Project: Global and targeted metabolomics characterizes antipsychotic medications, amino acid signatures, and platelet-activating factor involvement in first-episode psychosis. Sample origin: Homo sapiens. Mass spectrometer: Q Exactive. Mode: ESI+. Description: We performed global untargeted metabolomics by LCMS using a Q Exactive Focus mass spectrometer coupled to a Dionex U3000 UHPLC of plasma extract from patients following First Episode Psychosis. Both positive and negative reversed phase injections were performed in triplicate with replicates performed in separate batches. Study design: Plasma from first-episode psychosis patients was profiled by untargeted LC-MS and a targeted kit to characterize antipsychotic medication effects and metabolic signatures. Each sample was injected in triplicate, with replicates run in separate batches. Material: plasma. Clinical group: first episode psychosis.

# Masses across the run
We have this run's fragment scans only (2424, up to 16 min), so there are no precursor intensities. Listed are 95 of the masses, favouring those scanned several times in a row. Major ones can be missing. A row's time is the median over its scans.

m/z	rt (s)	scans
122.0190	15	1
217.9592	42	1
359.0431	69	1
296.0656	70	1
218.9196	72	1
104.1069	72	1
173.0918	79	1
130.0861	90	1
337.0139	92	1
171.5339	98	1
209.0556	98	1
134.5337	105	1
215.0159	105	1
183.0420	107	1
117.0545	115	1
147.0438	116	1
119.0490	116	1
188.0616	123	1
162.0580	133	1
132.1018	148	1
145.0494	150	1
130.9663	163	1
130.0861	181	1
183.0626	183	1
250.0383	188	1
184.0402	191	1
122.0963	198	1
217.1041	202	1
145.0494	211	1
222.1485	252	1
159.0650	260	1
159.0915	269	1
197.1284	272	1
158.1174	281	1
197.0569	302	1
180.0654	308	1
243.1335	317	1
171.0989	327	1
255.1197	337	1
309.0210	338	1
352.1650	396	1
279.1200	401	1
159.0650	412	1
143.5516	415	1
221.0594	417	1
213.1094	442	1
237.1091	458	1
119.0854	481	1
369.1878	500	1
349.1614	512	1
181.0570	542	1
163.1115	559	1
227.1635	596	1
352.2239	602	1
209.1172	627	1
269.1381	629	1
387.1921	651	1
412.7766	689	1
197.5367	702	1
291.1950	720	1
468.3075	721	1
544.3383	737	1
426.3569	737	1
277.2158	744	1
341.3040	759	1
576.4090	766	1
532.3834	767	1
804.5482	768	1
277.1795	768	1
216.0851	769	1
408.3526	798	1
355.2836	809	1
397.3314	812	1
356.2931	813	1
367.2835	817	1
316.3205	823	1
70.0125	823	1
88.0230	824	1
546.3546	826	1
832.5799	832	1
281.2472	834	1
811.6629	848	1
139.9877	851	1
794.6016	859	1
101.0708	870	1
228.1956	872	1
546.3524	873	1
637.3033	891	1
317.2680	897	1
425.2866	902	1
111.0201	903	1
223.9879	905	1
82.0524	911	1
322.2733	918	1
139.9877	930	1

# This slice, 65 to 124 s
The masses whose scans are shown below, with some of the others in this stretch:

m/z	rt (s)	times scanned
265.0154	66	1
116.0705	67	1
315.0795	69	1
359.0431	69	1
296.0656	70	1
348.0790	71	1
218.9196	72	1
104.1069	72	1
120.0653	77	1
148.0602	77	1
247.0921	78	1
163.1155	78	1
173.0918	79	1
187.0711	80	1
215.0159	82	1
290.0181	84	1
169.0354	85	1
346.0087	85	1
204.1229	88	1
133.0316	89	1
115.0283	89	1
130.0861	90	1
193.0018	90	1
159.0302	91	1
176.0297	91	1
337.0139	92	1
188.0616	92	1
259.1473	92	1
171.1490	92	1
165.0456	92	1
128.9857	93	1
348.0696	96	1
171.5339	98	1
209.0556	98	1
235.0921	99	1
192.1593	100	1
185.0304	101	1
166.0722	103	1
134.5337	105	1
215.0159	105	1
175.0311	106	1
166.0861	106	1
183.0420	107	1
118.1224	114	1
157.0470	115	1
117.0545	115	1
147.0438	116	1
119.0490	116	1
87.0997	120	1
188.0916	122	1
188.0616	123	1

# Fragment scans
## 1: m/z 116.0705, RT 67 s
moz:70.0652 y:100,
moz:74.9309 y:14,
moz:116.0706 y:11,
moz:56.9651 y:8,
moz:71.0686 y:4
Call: [M+H]+ of C5H9NO2: Proline, O=C(O)C1CCCN1. Estimated probability 0.91.
Chance of each structure for C5H9NO2 [M+H]+:
Proline, O=C(O)C1CCCN1 0.91
not listed 0.09
Fragment ions:
70.0652 C4H8N+ pyrrolinium (proline/pyrrolidine immonium)
116.0706 C5H10NO2+ (precursor)

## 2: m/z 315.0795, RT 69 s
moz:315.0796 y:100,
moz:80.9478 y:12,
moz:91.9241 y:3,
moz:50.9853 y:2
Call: Ion formula probably C10H16N2NaO8+. A better scan would help confirm this.

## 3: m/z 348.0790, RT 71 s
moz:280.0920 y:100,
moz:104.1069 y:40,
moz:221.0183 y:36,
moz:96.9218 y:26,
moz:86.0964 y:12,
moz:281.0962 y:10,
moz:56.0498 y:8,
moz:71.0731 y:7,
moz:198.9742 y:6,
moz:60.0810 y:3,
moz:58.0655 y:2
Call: Best formula C16H14FN3O3S as [M+H]+; not identified further.
Fragment ions:
56.0498 C3H6N+
221.0183 C10H6FN2OS+

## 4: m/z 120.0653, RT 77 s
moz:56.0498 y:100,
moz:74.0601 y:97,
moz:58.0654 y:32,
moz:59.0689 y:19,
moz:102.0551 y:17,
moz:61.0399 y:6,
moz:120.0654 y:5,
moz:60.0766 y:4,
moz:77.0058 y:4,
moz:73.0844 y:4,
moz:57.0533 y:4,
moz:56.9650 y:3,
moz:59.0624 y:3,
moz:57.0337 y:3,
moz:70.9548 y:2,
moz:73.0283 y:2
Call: Ion C4H10NO3+, likely [M+H]+ of C4H9NO3; structure open. Estimated probability 0.96. Likely class: Carboxylic acids and derivatives.
Chance of each structure for C4H9NO3 [M+H]+:
threonine, CC(O)C(N)C(=O)O 0.15
not listed 0.85
Fragment ions:
56.0498 C3H6N+ (CH2O2 + H2O lost)
58.0654 C3H8N+ (CH2O3 lost)
74.0601 C3H8NO+ (CH2O2 lost)
102.0551 C4H8NO2+ (H2O lost)
120.0654 C4H10NO3+ (precursor)

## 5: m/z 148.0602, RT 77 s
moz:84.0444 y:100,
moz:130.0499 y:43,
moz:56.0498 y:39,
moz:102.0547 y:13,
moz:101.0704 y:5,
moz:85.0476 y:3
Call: [M+H]+ of C5H9NO4: glutamic acid, NC(CCC(=O)O)C(=O)O. Estimated probability 0.92.
Chance of each structure for C5H9NO4 [M+H]+:
glutamic acid, NC(CCC(=O)O)C(=O)O 0.92
not listed 0.08
Fragment ions:
56.0498 C3H6N+ (C2H4O4 lost)
84.0444 C4H6NO+ (CH2O2 + H2O lost)
102.0547 C4H8NO2+ (CH2O2 lost)
130.0499 C5H8NO3+ (H2O lost)

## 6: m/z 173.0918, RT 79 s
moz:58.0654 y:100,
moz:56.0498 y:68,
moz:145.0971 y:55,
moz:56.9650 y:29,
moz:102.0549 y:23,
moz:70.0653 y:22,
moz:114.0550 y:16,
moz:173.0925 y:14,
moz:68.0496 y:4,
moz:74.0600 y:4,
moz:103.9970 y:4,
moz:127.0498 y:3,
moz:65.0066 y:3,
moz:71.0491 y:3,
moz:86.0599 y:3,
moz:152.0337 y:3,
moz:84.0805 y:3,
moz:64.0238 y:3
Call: Ion C7H13N2O3+, likely [M+H]+ of C7H12N2O3; structure open. Estimated probability 0.94. Likely class: Carboxylic acids and derivatives.
Chance of each structure for C7H12N2O3 [M+H]+:
2-(4-methyl-3-oxopiperazin-1-yl)acetic acid, CN1CCN(CC(=O)O)CC1=O 0.09
2-(4-methyl-2-oxopiperazin-1-yl)acetic acid, CN1CCN(CC(=O)O)C(=O)C1 0.07
1,4-dimethyl-5-oxopiperazine-2-carboxylic acid, CN1CC(C(=O)O)N(C)CC1=O 0.07
not listed 0.77
Fragment ions:
56.0498 C3H6N+
58.0654 C3H8N+
68.0496 C4H6N+
70.0653 C4H8N+
102.0549 C4H8NO2+ (C3H5NO lost)
114.0550 C5H8NO2+ (C2H5NO lost)
145.0971 C6H13N2O2+ (CO lost)
173.0925 C7H13N2O3+ (precursor)

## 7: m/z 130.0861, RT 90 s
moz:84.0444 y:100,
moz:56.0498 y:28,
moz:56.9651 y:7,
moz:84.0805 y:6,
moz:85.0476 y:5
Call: Composition C6H12NO2+; not identified further. Estimated probability 1.00.
Fragment ions:
56.0498 C3H6N+ (C3H6O2 lost)
84.0444 C4H6NO+ (C2H6O lost)
84.0805 C5H10N+ (CH2O2 lost)

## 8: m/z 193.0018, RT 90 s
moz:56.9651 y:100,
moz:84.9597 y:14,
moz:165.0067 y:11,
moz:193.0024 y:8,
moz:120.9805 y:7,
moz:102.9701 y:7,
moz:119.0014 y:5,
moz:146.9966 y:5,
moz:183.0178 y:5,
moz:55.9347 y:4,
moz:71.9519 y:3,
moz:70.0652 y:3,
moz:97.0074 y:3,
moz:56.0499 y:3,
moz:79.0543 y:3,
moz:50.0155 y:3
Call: Probably not a sample metabolite as such: calcium adduct ion, CaC4H9O6+. Estimated probability 0.95.

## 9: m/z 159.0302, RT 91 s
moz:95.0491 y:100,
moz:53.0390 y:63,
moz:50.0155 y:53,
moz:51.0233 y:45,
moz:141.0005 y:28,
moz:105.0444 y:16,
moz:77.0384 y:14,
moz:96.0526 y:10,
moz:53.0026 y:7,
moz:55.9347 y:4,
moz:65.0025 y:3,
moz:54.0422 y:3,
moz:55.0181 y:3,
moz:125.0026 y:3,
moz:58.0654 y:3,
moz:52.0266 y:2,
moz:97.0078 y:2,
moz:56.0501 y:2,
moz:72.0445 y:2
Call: Composition C6H8NO2S+; not identified further. Estimated probability 0.98. Likely class: Benzene and substituted derivatives. What was isolated is the M+1 isotope of that ion.

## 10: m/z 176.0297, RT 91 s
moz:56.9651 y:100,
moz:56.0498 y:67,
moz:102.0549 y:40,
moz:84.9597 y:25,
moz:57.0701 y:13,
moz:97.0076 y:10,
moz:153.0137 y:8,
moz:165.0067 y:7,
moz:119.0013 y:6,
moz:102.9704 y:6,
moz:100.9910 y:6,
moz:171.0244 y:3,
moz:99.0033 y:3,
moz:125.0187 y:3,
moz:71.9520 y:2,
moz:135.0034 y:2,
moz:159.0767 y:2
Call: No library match. No confident formula.

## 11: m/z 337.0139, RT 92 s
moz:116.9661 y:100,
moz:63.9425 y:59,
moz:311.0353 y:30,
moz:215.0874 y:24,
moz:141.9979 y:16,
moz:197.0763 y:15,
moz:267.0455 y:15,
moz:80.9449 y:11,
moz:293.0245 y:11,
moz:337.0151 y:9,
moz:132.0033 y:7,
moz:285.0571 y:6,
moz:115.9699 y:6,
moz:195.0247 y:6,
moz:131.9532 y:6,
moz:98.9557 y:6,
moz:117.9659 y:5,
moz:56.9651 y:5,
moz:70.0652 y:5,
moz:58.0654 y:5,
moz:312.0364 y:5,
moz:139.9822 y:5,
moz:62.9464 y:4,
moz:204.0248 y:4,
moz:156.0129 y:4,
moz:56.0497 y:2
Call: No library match. No confident formula. Precursor loses CO2 to 293.0245. By mass alone: 70.0652 C4H8N+, 58.0654 C3H8N+.

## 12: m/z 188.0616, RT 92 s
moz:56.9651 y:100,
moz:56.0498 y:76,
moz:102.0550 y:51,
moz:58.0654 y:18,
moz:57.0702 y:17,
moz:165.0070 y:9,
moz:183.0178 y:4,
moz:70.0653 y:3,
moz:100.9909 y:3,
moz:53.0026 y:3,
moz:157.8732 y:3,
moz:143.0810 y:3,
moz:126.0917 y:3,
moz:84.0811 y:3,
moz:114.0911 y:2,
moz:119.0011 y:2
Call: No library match. No confident formula.

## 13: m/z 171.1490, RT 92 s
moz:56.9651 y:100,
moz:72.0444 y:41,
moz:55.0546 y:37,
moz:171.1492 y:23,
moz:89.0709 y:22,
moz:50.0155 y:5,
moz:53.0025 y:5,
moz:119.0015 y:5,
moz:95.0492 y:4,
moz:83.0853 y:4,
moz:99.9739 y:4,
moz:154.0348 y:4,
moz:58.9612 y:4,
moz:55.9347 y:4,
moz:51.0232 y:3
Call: Ion C9H19N2O+, likely [M+H]+ of C9H18N2O; structure open.

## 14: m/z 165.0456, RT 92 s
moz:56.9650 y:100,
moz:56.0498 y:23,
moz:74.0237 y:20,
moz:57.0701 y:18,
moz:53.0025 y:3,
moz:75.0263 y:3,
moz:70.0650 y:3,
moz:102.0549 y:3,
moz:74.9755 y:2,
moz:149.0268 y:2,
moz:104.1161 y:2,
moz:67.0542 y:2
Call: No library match. No confident formula. By mass alone: 74.0237 C2H4NO2+.

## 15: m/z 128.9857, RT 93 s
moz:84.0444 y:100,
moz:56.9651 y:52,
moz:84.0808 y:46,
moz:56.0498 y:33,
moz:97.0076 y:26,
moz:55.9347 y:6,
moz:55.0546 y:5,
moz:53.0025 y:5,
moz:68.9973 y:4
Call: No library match. No confident formula.

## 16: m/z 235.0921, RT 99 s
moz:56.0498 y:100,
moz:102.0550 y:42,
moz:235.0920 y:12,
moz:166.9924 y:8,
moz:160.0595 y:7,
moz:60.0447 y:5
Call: Ion C8H15N2O6+, likely [M+H]+ of C8H14N2O6; structure open. Estimated probability 0.99. Likely class: Carboxylic acids and derivatives.
Chance of each structure for C8H14N2O6 [M+H]+:
Ethylenediaminetriacetic acid, O=C(O)CNCCN(CC(=O)O)CC(=O)O 0.47
not listed 0.53
Fragment ions:
56.0498 C3H6N+
60.0447 C2H6NO+
102.0550 C4H8NO2+
160.0595 C6H10NO4+ (C2H5NO2 lost)
235.0920 C8H15N2O6+ (precursor)

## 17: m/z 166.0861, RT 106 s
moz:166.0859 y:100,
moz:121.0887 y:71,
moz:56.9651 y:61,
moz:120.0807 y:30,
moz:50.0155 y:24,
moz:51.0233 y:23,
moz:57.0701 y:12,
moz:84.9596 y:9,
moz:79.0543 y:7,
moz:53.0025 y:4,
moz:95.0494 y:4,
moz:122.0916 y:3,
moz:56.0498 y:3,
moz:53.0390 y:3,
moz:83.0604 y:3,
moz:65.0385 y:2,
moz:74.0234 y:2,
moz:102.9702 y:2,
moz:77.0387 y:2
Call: Ion C9H12NO2+, likely [M+H]+ of C9H11NO2; structure open. Estimated probability 0.92. Likely class: Pyridines and derivatives.
Fragment ions:
50.0155 C4H2+•
51.0233 C4H3+
53.0025 C3HO+
53.0390 C4H5+
56.0498 C3H6N+
57.0701 C4H9+
79.0543 C6H7+ (C3H5NO2 lost)
95.0494 C6H7O+ (C3H5NO lost)
120.0807 C8H10N+ (CH2O2 lost)
121.0887 C8H11N+•
166.0859 C9H12NO2+ (precursor)

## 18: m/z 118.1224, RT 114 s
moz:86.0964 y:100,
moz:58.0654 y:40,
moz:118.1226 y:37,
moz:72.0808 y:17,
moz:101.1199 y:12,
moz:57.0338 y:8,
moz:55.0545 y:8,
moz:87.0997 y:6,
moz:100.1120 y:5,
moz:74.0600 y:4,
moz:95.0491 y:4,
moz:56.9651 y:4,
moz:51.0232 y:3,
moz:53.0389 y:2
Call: Composition C6H16NO+; not identified further. Estimated probability 1.00.
Chance of each structure for C6H15NO [M+H]+:
N,N-diethylethanamine oxide, CC[N+]([O-])(CC)CC 0.10
not listed 0.90
Fragment ions:
55.0545 C4H7+
57.0338 C3H5O+
58.0654 C3H8N+ (C3H8O lost)
72.0808 C4H10N+ (C2H6O lost)
86.0964 C5H12N+ (CH4O lost)
100.1120 C6H14N+ (H2O lost)
118.1226 C6H16NO+ (precursor)

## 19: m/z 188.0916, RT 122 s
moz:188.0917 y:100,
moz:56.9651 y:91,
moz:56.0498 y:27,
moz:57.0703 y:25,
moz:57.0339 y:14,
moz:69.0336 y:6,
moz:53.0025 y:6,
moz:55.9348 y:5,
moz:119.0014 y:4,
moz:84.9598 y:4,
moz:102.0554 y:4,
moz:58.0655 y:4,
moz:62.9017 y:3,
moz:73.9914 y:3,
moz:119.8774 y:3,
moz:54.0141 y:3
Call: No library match. No confident formula. Precursor loses C5H8O4 to 56.0498. By mass alone: 69.0336 C4H5O+, 57.0703 C4H9+, 57.0339 C3H5O+, 56.0498 C3H6N+.

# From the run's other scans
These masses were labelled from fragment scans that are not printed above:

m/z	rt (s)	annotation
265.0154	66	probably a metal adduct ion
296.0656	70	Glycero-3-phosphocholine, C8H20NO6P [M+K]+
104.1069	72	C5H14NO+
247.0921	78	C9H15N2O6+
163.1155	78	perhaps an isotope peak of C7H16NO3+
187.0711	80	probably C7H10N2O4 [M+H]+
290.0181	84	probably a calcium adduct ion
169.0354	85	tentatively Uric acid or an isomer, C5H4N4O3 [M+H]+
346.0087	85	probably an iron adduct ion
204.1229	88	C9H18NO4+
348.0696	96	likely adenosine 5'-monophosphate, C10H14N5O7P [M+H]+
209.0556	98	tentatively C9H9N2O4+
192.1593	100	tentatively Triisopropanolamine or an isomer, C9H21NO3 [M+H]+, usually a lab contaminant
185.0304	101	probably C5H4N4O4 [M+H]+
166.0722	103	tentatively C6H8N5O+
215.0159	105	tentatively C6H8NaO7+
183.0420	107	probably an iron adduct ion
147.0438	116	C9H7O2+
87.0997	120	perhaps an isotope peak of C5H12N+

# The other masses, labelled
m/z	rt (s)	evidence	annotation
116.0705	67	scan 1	Proline, C5H9NO2 [M+H]+
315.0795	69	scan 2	tentatively C10H16N2NaO8+
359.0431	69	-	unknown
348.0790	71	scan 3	probably C16H14FN3O3S [M+H]+
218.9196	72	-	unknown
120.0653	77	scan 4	probably C4H9NO3 [M+H]+
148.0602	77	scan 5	glutamic acid, C5H9NO4 [M+H]+
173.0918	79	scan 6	probably C7H12N2O3 [M+H]+
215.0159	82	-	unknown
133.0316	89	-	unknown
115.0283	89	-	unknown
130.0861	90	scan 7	C6H12NO2+
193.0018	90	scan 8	probably a calcium adduct ion
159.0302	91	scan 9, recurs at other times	perhaps an isotope peak of C6H8NO2S+ (perhaps background, or a peak's tail)
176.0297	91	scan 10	unknown
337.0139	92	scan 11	unknown
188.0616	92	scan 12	unknown
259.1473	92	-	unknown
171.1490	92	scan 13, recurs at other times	probably C9H18N2O [M+H]+ (perhaps background, or a peak's tail)
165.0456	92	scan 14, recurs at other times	unknown (perhaps background, or a peak's tail)
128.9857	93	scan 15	unknown
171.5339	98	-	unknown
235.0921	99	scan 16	probably C8H14N2O6 [M+H]+
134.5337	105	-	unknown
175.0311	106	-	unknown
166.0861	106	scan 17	probably C9H11NO2 [M+H]+
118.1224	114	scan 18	C6H16NO+
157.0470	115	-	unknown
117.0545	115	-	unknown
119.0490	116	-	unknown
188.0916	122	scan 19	unknown
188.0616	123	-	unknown